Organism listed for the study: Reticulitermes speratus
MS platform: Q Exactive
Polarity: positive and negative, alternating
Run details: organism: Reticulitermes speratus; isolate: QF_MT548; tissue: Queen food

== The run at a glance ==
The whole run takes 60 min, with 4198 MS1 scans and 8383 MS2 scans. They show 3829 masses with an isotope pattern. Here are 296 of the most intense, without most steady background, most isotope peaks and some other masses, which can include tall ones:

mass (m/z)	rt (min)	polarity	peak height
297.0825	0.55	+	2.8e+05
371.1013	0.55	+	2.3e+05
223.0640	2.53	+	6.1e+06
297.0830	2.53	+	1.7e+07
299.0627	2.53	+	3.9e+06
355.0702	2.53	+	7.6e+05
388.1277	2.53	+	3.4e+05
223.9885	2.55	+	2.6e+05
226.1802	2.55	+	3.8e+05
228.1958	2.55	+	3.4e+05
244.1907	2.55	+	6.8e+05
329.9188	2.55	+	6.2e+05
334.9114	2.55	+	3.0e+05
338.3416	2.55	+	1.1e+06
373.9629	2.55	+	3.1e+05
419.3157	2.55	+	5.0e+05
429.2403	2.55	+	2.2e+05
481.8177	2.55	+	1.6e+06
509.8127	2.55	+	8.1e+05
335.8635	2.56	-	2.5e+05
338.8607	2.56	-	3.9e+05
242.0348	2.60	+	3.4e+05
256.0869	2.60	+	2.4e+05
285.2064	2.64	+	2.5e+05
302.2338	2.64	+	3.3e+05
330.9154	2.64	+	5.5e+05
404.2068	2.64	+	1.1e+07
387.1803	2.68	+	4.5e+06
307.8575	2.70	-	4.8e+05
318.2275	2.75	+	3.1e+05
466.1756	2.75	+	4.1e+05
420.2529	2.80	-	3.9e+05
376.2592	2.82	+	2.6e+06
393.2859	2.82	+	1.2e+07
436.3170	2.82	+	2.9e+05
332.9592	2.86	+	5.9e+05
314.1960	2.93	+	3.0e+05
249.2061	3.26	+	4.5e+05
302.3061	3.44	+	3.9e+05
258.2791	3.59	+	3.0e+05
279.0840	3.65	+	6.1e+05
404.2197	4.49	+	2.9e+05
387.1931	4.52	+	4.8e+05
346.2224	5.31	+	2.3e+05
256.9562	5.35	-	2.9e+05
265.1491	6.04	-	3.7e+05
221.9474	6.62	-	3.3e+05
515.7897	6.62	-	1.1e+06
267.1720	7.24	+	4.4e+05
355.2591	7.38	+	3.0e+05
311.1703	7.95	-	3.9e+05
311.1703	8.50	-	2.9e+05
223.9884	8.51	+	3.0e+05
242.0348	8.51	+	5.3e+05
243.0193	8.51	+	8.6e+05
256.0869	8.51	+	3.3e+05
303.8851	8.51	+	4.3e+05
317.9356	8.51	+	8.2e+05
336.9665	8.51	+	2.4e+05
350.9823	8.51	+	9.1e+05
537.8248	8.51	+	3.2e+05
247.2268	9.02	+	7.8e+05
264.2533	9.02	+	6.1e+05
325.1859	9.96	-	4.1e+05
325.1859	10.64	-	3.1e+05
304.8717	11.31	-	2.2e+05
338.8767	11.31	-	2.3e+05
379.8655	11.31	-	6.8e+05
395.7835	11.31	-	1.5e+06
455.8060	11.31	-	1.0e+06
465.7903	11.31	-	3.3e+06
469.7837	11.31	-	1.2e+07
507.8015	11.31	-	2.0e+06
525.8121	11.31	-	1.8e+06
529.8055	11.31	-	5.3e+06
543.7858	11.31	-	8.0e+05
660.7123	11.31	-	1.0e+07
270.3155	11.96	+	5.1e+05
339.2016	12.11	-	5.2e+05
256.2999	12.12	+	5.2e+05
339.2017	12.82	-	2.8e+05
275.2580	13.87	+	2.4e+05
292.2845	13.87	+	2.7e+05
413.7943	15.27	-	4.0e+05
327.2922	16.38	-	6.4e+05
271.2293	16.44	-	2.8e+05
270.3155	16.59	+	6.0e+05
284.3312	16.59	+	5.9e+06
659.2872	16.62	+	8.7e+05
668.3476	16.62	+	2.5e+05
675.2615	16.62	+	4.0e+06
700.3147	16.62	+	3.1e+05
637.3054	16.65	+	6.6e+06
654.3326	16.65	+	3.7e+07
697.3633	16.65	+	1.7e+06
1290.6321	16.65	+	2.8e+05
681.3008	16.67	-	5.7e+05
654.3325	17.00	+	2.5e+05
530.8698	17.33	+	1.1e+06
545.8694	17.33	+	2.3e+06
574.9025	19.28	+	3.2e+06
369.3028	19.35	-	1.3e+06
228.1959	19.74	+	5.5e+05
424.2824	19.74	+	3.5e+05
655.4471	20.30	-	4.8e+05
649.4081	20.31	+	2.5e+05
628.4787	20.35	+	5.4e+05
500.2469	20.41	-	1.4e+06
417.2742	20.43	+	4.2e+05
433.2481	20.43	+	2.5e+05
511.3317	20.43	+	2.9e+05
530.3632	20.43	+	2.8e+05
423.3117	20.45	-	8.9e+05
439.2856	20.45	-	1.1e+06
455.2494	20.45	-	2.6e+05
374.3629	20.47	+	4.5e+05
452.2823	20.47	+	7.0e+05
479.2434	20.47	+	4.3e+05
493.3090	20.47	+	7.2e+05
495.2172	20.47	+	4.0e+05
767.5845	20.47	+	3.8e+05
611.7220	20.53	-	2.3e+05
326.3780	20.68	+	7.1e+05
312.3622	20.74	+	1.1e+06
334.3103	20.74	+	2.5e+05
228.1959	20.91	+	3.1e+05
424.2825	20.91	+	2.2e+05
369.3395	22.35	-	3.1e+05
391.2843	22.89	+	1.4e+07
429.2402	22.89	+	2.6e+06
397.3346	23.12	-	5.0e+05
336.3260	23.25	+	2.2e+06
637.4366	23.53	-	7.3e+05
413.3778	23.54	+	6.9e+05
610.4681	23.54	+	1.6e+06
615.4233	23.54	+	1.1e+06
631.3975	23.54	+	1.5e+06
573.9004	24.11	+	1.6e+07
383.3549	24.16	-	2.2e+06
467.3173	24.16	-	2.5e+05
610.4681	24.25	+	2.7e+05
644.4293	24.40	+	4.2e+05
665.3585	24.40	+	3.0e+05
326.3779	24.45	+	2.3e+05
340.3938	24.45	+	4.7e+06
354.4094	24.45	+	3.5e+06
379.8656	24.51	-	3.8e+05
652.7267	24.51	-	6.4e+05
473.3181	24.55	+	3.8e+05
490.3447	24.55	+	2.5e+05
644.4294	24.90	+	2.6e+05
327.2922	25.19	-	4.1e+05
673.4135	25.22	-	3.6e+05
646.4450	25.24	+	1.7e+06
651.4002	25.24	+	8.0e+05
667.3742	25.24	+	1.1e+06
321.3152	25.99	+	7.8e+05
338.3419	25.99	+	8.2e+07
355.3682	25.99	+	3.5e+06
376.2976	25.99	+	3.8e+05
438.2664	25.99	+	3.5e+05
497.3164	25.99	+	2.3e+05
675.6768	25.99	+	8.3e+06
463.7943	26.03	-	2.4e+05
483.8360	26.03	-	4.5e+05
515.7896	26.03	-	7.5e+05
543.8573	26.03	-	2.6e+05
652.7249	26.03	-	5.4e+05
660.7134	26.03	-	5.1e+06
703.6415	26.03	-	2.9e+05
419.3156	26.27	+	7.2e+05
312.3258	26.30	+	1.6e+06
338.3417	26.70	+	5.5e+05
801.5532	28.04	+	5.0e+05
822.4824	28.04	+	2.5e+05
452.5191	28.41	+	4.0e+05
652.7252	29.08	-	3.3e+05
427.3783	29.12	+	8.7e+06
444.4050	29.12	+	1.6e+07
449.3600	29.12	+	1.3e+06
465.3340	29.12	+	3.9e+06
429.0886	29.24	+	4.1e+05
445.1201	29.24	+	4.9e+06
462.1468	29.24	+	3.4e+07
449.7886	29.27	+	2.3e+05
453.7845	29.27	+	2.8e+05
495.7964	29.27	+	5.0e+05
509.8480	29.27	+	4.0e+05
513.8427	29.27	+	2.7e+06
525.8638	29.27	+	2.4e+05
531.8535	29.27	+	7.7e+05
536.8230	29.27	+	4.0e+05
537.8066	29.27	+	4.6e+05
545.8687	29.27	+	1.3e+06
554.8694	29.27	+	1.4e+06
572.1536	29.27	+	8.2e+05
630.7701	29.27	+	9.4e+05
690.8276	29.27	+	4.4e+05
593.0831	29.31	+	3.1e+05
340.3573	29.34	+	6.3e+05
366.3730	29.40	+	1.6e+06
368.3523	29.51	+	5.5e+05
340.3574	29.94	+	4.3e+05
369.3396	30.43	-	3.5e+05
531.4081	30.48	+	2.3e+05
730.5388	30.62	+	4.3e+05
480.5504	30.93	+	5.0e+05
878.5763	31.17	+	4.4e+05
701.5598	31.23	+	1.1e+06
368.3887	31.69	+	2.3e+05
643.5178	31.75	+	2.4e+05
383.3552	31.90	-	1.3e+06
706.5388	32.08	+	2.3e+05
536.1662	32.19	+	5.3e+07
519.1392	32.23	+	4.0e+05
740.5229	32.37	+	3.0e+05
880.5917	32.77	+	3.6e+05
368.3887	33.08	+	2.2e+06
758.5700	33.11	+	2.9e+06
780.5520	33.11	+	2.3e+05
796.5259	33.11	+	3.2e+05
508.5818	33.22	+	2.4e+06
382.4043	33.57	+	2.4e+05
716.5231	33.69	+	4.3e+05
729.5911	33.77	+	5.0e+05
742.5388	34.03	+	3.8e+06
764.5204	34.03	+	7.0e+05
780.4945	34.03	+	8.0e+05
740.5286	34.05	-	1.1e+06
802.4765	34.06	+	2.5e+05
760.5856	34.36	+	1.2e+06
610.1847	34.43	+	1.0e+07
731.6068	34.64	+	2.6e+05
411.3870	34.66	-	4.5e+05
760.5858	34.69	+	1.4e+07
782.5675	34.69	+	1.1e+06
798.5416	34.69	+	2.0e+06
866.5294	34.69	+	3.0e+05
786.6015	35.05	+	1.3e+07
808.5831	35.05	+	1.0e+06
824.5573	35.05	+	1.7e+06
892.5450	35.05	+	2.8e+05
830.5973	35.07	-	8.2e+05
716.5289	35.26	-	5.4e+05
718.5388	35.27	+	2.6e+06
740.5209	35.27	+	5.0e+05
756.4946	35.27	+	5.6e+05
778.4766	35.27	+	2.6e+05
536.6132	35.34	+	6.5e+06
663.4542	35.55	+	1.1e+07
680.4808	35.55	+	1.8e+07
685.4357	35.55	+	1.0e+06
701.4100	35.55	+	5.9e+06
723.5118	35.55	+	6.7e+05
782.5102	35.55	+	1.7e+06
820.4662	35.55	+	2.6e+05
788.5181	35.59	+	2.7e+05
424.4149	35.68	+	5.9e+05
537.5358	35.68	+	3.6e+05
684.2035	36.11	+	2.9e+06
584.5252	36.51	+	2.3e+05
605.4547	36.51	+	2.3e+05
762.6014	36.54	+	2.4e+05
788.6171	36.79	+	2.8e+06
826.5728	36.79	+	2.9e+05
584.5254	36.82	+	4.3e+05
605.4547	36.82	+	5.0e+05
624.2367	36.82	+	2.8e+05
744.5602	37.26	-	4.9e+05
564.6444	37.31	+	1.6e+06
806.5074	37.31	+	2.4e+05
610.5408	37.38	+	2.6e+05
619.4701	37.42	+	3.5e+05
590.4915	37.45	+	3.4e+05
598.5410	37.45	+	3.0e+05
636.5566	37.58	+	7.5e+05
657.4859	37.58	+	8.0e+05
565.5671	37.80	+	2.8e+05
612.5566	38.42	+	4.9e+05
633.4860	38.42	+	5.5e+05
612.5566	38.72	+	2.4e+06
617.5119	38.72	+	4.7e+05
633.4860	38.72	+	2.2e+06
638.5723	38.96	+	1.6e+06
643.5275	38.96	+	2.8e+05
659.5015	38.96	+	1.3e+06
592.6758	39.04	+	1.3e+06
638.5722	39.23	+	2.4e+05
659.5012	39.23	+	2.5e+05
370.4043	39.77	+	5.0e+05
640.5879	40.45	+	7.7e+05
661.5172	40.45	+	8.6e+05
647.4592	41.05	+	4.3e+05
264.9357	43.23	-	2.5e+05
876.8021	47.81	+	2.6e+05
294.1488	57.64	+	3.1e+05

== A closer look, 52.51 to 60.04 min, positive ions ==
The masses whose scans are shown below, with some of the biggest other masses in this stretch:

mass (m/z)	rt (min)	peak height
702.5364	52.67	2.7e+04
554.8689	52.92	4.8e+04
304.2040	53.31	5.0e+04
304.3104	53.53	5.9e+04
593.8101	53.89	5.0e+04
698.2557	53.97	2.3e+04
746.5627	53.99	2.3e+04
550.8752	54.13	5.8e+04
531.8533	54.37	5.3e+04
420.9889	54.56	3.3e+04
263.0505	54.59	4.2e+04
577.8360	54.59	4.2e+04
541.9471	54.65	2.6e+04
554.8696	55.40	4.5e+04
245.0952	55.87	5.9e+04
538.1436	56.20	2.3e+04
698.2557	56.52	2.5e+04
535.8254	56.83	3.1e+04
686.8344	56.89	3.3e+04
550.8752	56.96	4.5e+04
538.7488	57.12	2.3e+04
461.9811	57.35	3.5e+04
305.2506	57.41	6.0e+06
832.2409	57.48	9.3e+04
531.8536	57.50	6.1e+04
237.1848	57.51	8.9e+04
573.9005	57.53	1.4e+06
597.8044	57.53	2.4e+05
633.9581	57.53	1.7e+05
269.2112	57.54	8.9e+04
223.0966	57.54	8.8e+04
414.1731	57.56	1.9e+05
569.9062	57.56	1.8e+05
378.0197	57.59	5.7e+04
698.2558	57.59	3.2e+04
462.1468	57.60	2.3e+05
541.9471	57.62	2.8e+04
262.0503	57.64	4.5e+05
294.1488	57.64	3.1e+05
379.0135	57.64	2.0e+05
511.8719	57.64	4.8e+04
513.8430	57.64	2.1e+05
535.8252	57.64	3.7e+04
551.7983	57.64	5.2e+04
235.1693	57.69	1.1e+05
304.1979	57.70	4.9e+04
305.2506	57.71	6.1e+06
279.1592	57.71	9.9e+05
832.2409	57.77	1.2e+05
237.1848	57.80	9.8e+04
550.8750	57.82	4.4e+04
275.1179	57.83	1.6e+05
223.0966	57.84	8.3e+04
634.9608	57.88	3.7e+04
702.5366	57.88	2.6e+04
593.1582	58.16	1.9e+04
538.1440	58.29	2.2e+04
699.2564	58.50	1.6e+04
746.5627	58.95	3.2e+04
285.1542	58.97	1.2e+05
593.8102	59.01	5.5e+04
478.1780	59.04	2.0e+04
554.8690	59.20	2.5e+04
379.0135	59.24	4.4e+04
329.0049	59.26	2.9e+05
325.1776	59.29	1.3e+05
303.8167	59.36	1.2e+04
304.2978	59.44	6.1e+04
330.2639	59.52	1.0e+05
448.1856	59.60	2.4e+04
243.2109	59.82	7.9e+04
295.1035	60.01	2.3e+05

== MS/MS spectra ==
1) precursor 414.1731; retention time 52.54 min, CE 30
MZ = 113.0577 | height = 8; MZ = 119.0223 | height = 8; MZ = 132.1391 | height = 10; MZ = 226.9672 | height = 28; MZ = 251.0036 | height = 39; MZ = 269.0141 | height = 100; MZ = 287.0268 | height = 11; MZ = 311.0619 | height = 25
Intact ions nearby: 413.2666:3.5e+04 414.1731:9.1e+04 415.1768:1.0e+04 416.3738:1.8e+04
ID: Reads as iron adduct ion (FeC16H38O6S+). A better scan would help confirm this. Confidence 0.76.

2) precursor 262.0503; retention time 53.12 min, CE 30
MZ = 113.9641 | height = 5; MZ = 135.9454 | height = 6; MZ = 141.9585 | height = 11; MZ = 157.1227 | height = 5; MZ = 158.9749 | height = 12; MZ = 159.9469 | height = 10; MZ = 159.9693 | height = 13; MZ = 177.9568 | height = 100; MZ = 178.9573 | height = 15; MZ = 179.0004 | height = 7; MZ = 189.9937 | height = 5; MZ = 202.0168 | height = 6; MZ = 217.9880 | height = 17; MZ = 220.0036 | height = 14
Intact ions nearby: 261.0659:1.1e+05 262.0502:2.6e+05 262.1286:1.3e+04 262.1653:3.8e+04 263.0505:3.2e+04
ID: Reads as iron adduct ion (FeC9H18O5+). Confidence 0.86.

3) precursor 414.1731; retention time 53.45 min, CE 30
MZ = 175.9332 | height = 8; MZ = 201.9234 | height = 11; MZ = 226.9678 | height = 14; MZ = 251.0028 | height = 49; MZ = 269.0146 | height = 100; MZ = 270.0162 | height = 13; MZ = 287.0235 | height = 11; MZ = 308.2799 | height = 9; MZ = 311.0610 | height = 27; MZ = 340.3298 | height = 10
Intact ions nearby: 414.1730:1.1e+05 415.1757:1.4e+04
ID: Reads as iron adduct ion (FeC16H38O6S+). A better scan would help confirm this. Confidence 0.76.

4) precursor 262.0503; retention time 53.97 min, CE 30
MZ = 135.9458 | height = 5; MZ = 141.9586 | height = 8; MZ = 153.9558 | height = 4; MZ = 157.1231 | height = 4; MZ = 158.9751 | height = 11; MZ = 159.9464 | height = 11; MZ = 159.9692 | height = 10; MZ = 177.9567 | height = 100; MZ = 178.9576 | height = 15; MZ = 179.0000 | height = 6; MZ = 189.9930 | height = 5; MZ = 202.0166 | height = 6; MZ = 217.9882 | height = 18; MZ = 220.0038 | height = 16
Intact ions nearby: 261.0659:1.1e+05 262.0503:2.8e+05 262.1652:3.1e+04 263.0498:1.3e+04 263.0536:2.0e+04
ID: Reads as iron adduct ion (FeC9H18O5+). Confidence 0.86.

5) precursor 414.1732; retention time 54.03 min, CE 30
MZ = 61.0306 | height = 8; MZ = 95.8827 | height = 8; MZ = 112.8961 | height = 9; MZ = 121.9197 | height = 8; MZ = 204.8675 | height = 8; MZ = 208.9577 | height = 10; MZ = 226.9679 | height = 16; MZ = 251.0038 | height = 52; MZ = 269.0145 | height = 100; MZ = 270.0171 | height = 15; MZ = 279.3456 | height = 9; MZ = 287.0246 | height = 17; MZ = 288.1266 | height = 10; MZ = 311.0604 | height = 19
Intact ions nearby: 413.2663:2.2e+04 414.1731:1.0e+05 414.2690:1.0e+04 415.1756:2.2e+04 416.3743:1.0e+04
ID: Reads as iron adduct ion (FeC16H38O6S+). A better scan would help confirm this. Confidence 0.76.

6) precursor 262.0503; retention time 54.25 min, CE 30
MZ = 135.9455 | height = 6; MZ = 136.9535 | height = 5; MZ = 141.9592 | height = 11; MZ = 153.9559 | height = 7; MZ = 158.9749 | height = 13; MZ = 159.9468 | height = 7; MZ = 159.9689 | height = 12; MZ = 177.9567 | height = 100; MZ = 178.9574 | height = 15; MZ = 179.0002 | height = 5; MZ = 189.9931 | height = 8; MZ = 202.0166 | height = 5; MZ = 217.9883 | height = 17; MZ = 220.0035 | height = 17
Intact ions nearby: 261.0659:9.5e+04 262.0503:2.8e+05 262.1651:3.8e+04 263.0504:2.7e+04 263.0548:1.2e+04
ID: Reads as iron adduct ion (FeC9H18O5+). Confidence 0.86.

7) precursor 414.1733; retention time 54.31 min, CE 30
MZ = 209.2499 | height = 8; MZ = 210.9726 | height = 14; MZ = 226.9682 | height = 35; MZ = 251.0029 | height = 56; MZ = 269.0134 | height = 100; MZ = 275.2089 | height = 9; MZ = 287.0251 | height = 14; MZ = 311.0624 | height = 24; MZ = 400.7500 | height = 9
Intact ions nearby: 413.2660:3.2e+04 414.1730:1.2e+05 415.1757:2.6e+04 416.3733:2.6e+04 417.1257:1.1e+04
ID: Reads as iron adduct ion (FeC16H38O6S+). A better scan would help confirm this. Confidence 0.76.

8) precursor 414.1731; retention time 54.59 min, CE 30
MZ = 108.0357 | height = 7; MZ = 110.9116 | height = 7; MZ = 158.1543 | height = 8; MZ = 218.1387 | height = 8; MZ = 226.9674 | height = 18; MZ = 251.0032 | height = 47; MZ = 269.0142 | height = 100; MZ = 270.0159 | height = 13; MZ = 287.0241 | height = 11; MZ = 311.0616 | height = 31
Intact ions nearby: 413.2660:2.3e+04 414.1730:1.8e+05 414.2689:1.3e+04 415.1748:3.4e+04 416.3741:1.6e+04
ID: Reads as iron adduct ion (FeC16H38O6S+). A better scan would help confirm this. Confidence 0.76.

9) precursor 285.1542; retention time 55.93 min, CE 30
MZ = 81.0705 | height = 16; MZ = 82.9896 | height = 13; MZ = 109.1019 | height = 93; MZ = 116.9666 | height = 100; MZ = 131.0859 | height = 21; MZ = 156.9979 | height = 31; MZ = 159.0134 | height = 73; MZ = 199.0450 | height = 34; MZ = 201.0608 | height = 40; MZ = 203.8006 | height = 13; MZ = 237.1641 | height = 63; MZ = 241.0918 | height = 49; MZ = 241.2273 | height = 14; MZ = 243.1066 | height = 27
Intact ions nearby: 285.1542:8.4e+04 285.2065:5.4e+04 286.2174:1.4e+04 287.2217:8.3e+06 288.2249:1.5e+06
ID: No annotation. The spectrum may be mixed.

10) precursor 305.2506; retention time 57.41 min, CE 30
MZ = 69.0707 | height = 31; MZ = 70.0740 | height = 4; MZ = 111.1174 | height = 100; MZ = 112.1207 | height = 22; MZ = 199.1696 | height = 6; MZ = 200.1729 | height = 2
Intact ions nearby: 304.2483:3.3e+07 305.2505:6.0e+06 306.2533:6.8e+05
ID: [M+NH4]+ of C16H30O4; best candidate, uncertain: 2,2,4-Trimethyl-1,3-pentadienol diisobutyrate, CC(C)C(=O)OCC(C)(C)C(OC(=O)C(C)C)C(C)C. The selected precursor is its M+1 isotope peak. Confidence 0.55.

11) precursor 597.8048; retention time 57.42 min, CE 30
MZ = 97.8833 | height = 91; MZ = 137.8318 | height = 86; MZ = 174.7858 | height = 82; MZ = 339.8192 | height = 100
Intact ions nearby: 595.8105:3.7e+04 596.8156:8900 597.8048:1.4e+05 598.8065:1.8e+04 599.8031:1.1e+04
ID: Likely inorganic or metal-containing ion. Confidence 0.65.

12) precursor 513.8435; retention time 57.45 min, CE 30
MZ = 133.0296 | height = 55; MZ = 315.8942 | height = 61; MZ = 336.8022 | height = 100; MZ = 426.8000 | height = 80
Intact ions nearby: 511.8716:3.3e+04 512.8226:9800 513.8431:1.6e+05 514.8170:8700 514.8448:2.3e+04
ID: Likely inorganic or metal-containing ion. Confidence 0.65.

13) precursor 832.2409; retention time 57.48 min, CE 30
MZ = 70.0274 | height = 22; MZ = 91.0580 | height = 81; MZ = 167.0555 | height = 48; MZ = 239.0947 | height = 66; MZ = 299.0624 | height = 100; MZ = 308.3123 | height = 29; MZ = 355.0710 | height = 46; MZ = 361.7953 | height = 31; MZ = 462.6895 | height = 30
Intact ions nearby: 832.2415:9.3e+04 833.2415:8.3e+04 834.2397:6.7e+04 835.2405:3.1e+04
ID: Likely siloxane background ion. Confidence 0.95.

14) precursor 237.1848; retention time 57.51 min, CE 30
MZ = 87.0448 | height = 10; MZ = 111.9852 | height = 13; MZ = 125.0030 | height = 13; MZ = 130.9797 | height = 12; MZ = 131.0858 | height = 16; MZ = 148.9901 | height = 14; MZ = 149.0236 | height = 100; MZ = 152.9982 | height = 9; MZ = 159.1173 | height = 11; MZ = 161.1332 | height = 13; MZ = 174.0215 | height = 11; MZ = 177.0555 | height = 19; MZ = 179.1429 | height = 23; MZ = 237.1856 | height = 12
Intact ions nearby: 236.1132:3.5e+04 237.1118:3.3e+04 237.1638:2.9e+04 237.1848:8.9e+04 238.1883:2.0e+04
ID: Ion C15H25O2+, likely [M+H]+ of C15H24O2; structure open. Much of the strong signal is not assigned to this ion. The spectrum may be mixed.

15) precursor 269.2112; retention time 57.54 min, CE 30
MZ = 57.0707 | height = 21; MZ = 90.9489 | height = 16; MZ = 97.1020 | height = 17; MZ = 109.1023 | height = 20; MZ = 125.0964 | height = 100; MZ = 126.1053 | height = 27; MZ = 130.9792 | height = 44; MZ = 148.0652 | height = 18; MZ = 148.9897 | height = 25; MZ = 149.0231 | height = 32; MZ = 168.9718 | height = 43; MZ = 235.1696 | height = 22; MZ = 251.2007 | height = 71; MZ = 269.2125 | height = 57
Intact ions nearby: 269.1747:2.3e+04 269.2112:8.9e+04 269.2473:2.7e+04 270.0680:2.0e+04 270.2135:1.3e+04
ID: [M+H-H2O]+ of C16H30O4; best candidate, uncertain: 2,2,4-Trimethyl-1,3-pentadienol diisobutyrate, CC(C)C(=O)OCC(C)(C)C(OC(=O)C(C)C)C(C)C. Another ion of the same compound would help confirm this. Confidence 0.53.
Peak assignments: m/z 57.0707 C4H9+; m/z 97.1020 C7H13+ (C9H16O3 lost); m/z 109.1023 C8H13+ (C8H16O3 lost); m/z 125.0964 C8H13O+ (C8H16O2 lost); m/z 235.1696 C15H23O2+; m/z 251.2007 C16H27O2+ (H2O lost); m/z 269.2125 precursor

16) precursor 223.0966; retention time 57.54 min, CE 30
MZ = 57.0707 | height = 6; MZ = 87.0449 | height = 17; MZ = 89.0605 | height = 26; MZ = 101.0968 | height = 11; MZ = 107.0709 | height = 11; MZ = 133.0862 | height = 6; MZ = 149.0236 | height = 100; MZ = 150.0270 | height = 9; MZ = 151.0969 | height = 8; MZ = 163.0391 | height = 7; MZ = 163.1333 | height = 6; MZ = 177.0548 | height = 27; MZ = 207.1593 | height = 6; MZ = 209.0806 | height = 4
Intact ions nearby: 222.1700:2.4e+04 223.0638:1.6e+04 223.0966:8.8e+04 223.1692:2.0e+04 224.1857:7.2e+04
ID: [M+H]+ of C12H14O4, probably Diethyl phthalate, CCOC(=O)c1ccccc1C(=O)OCC. Confidence 0.85. Class: Benzene and substituted derivatives.
Peak assignments: m/z 57.0707 C4H9+ (C8H6O4 lost); m/z 87.0449 C4H7O2+ (C8H8O2 lost); m/z 89.0605 C4H9O2+ (C8H6O2 lost); m/z 107.0709 C4H11O3+ (C8H4O lost); m/z 149.0236 C8H5O3+ (C4H10O lost); m/z 163.0391 C9H7O3+ (C3H8O lost); m/z 177.0548 C10H9O3+ (C2H6O lost); m/z 209.0806 C11H13O4+ (CH2 lost)
Chance of each structure for C12H14O4 [M+H]+: Diethyl phthalate, CCOC(=O)c1ccccc1C(=O)OCC (0.85); something else (0.15)

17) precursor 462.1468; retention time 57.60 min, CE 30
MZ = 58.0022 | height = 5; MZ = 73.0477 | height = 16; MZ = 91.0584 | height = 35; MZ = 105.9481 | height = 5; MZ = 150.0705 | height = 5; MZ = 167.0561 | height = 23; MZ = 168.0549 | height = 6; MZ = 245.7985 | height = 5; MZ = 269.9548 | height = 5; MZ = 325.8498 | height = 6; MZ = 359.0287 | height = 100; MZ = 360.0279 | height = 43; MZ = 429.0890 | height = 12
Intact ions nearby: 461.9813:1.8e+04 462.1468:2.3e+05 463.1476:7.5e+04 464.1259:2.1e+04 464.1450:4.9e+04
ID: Likely siloxane background ion. Confidence 0.95.

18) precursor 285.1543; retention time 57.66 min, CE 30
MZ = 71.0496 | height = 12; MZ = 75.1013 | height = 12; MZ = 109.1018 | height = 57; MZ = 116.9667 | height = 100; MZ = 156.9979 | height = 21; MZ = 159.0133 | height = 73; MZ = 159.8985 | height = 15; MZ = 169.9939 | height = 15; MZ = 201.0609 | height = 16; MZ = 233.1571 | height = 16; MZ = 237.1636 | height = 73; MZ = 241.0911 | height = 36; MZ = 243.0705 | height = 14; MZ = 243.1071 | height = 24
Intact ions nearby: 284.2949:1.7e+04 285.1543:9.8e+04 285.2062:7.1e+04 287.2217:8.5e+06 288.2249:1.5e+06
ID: No confident match or formula. The spectrum may be mixed.

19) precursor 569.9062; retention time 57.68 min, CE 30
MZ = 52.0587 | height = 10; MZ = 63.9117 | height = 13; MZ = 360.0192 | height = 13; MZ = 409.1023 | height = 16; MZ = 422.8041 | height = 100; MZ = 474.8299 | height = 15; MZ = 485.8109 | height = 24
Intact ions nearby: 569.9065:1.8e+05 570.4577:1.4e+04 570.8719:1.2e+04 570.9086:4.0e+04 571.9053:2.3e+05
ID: Likely inorganic or metal-containing ion. Confidence 0.65.

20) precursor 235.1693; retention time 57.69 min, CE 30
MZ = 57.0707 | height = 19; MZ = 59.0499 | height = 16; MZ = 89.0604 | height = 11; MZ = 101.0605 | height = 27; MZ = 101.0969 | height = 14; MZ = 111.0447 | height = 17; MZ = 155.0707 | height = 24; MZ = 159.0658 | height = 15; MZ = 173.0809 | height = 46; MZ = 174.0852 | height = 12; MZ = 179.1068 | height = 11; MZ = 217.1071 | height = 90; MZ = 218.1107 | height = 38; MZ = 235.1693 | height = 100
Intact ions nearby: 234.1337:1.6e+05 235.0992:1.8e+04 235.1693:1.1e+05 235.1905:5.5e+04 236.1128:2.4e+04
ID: Tentative composition C15H23O2+. The call may need more than this one scan. Much of the strong signal is not assigned to this ion.

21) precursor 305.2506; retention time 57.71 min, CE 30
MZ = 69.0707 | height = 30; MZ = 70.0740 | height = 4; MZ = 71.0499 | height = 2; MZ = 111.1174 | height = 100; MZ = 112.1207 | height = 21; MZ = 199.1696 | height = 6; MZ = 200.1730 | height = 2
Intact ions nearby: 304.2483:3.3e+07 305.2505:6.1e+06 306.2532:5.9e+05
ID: Tentative composition C16H34NO4+. The selected precursor is its M+1 isotope peak. Confidence 0.54.

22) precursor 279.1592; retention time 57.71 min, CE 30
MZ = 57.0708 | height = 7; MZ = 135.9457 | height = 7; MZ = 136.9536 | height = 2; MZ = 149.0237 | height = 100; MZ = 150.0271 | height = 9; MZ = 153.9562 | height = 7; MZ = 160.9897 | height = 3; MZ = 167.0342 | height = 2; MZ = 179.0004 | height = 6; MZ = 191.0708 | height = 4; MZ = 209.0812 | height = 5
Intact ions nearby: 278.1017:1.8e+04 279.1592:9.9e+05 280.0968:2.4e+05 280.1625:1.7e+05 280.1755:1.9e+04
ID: Ion C16H23O4+, likely [M+H]+ of C16H22O4; structure open. A better scan would help confirm this. Confidence 0.93.
Peak assignments: m/z 57.0708 C4H9+; m/z 149.0237 C8H5O3+ (C8H18O lost); m/z 209.0812 C11H13O4+ (C5H10 lost)

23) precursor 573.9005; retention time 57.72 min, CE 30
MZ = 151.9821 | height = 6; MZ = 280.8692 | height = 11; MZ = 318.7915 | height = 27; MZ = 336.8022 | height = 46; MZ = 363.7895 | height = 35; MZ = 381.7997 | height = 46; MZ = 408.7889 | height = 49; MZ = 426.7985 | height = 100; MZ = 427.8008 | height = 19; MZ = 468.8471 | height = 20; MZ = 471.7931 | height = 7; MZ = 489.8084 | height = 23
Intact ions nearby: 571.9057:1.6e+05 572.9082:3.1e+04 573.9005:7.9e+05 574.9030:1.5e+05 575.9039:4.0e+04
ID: Likely inorganic or metal-containing ion. Confidence 0.80.

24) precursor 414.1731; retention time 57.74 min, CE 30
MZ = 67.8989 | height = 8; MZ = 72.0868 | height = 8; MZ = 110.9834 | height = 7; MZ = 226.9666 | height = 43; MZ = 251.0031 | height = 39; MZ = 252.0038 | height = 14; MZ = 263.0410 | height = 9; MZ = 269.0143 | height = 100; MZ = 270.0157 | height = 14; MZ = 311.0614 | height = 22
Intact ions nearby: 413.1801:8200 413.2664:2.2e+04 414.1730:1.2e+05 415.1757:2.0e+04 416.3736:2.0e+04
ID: Reads as iron adduct ion (FeC16H38O6S+). A better scan would help confirm this. Confidence 0.76.

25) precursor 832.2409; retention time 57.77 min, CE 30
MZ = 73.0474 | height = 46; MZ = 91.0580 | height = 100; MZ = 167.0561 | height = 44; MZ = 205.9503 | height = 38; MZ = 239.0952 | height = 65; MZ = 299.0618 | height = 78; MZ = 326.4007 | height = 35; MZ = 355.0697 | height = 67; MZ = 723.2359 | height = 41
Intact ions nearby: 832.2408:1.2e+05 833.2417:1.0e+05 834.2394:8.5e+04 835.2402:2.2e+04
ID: Likely siloxane background ion. Confidence 0.95.

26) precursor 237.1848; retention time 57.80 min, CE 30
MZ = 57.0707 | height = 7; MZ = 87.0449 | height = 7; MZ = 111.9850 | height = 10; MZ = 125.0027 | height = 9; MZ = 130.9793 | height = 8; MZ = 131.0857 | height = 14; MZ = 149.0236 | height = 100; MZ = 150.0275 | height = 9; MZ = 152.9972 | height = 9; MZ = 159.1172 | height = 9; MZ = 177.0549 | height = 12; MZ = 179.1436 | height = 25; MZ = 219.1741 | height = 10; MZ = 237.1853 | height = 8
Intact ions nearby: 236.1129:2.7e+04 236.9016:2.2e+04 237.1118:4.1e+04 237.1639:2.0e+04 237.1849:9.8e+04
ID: Ion C15H25O2+, likely [M+H]+ of C15H24O2; structure open. Much of the strong signal is not assigned to this ion. The spectrum may be mixed.

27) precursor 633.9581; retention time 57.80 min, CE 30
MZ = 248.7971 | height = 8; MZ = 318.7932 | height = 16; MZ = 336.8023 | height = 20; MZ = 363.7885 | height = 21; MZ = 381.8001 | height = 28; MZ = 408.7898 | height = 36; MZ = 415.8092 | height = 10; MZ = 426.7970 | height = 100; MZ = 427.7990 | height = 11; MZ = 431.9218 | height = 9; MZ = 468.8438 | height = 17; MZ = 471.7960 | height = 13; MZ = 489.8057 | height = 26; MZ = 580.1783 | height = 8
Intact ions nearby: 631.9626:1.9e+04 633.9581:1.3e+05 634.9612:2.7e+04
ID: Likely inorganic or metal-containing ion. Confidence 0.80.

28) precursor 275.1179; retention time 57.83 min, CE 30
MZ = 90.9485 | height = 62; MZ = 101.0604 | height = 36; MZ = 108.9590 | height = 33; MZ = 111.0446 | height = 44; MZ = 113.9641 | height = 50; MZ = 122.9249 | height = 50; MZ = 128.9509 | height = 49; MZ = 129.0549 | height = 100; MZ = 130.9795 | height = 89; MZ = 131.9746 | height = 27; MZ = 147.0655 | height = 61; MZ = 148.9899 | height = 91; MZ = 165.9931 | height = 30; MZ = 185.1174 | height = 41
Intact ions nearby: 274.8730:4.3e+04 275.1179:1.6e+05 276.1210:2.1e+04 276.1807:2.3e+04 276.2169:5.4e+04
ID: Reads as iron adduct ion (FeC11H25NO3+). Confidence 0.91.

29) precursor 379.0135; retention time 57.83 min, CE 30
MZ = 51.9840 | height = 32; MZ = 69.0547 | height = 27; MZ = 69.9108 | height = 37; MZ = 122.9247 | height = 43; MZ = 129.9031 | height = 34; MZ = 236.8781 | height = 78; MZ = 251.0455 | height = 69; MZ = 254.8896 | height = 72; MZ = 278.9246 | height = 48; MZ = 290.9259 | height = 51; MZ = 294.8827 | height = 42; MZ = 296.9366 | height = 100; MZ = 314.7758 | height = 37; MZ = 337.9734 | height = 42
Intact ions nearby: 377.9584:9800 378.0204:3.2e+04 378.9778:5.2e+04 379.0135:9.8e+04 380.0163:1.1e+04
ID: Likely inorganic or metal-containing ion. Confidence 0.65.

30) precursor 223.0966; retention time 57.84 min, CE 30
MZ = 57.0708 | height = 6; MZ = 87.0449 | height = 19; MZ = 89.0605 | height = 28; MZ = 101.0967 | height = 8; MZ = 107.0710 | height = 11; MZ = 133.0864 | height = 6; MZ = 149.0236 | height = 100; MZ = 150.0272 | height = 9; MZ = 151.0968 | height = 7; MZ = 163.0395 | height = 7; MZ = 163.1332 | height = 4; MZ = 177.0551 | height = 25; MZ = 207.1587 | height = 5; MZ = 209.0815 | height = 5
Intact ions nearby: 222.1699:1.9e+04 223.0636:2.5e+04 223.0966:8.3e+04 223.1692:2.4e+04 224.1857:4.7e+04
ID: [M+H]+ of C12H14O4, probably Diethyl phthalate, CCOC(=O)c1ccccc1C(=O)OCC. Confidence 0.85. Class: Benzene and substituted derivatives.
Peak assignments: m/z 57.0708 C4H9+ (C8H6O4 lost); m/z 87.0449 C4H7O2+ (C8H8O2 lost); m/z 89.0605 C4H9O2+ (C8H6O2 lost); m/z 107.0710 C4H11O3+ (C8H4O lost); m/z 149.0236 C8H5O3+ (C4H10O lost); m/z 163.0395 C9H7O3+ (C3H8O lost); m/z 177.0551 C10H9O3+ (C2H6O lost); m/z 209.0815 C11H13O4+ (CH2 lost)
Chance of each structure for C12H14O4 [M+H]+: Diethyl phthalate, CCOC(=O)c1ccccc1C(=O)OCC (0.85); something else (0.15)

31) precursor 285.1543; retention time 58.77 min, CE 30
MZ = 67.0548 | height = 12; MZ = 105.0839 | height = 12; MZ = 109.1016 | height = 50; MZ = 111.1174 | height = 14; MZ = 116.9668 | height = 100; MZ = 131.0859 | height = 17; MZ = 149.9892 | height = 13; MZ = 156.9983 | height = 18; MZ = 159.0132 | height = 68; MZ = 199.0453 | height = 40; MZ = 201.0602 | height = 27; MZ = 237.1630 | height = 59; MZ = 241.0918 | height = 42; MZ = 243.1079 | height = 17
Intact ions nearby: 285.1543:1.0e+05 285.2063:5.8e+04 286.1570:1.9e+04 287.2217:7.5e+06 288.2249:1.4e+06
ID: Not annotated. The spectrum may be mixed.

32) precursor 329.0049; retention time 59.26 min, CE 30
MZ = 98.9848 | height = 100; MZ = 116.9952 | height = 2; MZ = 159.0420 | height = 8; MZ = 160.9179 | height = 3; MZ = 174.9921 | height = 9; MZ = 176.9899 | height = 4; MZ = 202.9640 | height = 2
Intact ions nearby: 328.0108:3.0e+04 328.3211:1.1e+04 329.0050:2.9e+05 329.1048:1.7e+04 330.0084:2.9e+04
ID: Formula candidates: C6H11N4O8P2+, score 0.25.

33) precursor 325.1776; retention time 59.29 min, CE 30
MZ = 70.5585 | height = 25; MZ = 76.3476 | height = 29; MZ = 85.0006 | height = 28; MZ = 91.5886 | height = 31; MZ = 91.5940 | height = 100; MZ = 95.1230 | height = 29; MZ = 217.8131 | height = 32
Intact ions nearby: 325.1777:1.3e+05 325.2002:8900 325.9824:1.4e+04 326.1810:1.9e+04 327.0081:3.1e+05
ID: Composition C16H30KO4+; not identified further. Another ion of the same compound would help confirm this. Much of the strong signal is not assigned to this ion.

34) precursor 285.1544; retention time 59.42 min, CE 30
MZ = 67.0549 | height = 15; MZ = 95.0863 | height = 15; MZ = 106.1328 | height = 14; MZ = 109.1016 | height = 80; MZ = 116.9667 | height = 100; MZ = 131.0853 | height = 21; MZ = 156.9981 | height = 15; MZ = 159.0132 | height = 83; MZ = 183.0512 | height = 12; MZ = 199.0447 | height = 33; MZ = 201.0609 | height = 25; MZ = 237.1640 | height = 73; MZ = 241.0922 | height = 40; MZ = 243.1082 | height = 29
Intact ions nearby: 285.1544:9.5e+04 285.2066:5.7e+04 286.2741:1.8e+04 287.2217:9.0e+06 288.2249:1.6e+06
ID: Unassigned. The spectrum may be mixed.

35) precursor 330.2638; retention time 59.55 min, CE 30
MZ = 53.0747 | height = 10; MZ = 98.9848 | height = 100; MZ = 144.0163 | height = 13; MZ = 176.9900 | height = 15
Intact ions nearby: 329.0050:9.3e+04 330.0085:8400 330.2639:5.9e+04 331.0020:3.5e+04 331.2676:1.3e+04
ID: Tentative composition C18H36NO4+. Much of the strong signal is not assigned to this ion.

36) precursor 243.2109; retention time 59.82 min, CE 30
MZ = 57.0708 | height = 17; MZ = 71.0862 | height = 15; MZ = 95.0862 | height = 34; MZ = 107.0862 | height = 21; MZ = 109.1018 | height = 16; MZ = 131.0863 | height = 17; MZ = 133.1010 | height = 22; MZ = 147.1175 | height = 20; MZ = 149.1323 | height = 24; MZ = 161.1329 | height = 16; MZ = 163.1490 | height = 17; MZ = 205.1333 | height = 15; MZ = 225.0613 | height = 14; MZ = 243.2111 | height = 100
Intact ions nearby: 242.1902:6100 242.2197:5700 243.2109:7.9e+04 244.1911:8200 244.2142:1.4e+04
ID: Tentative composition C18H27+. Confidence 0.82.
Peak assignments: m/z 57.0708 C4H9+ (C14H18 lost); m/z 71.0862 C5H11+ (C13H16 lost); m/z 95.0862 C7H11+ (C11H16 lost); m/z 107.0862 C8H11+ (C10H16 lost); m/z 109.1018 C8H13+ (C10H14 lost); m/z 131.0863 C10H11+ (C8H16 lost); m/z 133.1010 C10H13+ (C8H14 lost); m/z 147.1175 C11H15+ (C7H12 lost); m/z 149.1323 C11H17+ (C7H10 lost); m/z 161.1329 C12H17+ (C6H10 lost); m/z 163.1490 C12H19+ (C6H8 lost); m/z 243.2111 precursor

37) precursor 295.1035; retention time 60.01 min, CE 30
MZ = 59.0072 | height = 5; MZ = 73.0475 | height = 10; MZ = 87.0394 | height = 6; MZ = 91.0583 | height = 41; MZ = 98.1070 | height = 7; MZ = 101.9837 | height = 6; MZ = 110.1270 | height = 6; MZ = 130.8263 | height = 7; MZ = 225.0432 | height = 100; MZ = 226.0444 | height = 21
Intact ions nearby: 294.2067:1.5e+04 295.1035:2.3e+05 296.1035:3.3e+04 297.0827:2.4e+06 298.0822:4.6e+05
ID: Likely siloxane background ion. Confidence 0.95.

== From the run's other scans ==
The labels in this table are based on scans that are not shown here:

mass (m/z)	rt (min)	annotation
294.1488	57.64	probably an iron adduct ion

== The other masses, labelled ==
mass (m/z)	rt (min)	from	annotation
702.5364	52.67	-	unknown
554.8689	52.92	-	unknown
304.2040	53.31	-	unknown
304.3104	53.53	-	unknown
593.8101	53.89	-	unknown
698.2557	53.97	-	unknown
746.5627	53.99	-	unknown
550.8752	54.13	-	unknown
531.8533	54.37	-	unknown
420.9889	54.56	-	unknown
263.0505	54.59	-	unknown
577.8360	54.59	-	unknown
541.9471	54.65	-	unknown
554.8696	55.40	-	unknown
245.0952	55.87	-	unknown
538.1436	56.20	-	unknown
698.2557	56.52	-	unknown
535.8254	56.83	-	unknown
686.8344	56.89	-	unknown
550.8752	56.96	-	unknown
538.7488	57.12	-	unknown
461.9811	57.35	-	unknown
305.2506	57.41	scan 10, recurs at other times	perhaps an isotope peak of C16H34NO4+ (perhaps background, or a peak's tail)
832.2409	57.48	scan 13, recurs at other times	probably a siloxane background ion (perhaps background, or a peak's tail)
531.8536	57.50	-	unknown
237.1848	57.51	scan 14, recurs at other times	probably C15H24O2 [M+H]+ (the spectrum may be mixed) (perhaps background, or a peak's tail)
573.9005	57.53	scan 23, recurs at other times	probably an inorganic or metal-containing ion (perhaps background, or a peak's tail)
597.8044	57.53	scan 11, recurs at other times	probably an inorganic or metal-containing ion (perhaps background, or a peak's tail)
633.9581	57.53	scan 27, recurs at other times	probably an inorganic or metal-containing ion (perhaps background, or a peak's tail)
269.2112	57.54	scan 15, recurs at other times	tentatively 2,2,4-Trimethyl-1,3-pentadienol diisobutyrate, C16H30O4 [M+H-H2O]+, usually a lab contaminant (perhaps background, or a peak's tail)
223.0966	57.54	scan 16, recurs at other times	likely Diethyl phthalate, C12H14O4 [M+H]+, usually a lab contaminant (perhaps background, or a peak's tail)
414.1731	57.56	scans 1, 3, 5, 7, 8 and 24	probably an iron adduct ion
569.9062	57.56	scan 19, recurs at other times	probably an inorganic or metal-containing ion (perhaps background, or a peak's tail)
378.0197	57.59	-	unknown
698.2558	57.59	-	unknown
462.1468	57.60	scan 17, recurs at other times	probably a siloxane background ion (perhaps background, or a peak's tail)
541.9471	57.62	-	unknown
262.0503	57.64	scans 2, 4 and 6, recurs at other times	probably an iron adduct ion (perhaps background, or a peak's tail)
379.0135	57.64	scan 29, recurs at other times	probably an inorganic or metal-containing ion (perhaps background, or a peak's tail)
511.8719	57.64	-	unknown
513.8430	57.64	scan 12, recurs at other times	probably an inorganic or metal-containing ion (perhaps background, or a peak's tail)
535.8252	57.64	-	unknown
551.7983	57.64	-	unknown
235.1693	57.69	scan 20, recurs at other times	tentatively C15H23O2+ (the spectrum may be mixed) (perhaps background, or a peak's tail)
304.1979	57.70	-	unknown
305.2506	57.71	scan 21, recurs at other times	perhaps an isotope peak of C16H34NO4+ (perhaps background, or a peak's tail)
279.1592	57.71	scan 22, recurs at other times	probably C16H22O4 [M+H]+ (perhaps background, or a peak's tail)
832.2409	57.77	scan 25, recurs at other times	probably a siloxane background ion (perhaps background, or a peak's tail)
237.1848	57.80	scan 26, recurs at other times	probably C15H24O2 [M+H]+ (the spectrum may be mixed) (perhaps background, or a peak's tail)
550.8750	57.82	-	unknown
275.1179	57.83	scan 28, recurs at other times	probably an iron adduct ion (perhaps background, or a peak's tail)
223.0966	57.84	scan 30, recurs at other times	likely Diethyl phthalate, C12H14O4 [M+H]+, usually a lab contaminant (perhaps background, or a peak's tail)
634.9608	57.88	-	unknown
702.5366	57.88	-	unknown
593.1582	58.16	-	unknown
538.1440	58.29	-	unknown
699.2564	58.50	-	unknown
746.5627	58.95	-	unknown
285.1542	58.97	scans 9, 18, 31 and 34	unknown
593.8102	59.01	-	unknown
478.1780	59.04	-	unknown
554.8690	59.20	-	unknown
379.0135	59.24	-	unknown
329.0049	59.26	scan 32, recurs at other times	unknown (perhaps background, or a peak's tail)
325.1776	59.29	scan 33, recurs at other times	probably C16H30KO4+ (the spectrum may be mixed) (perhaps background, or a peak's tail)
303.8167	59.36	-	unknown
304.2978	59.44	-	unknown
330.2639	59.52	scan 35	tentatively C18H36NO4+ (the spectrum may be mixed)
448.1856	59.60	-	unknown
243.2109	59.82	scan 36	tentatively C18H27+
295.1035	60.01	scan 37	probably a siloxane background ion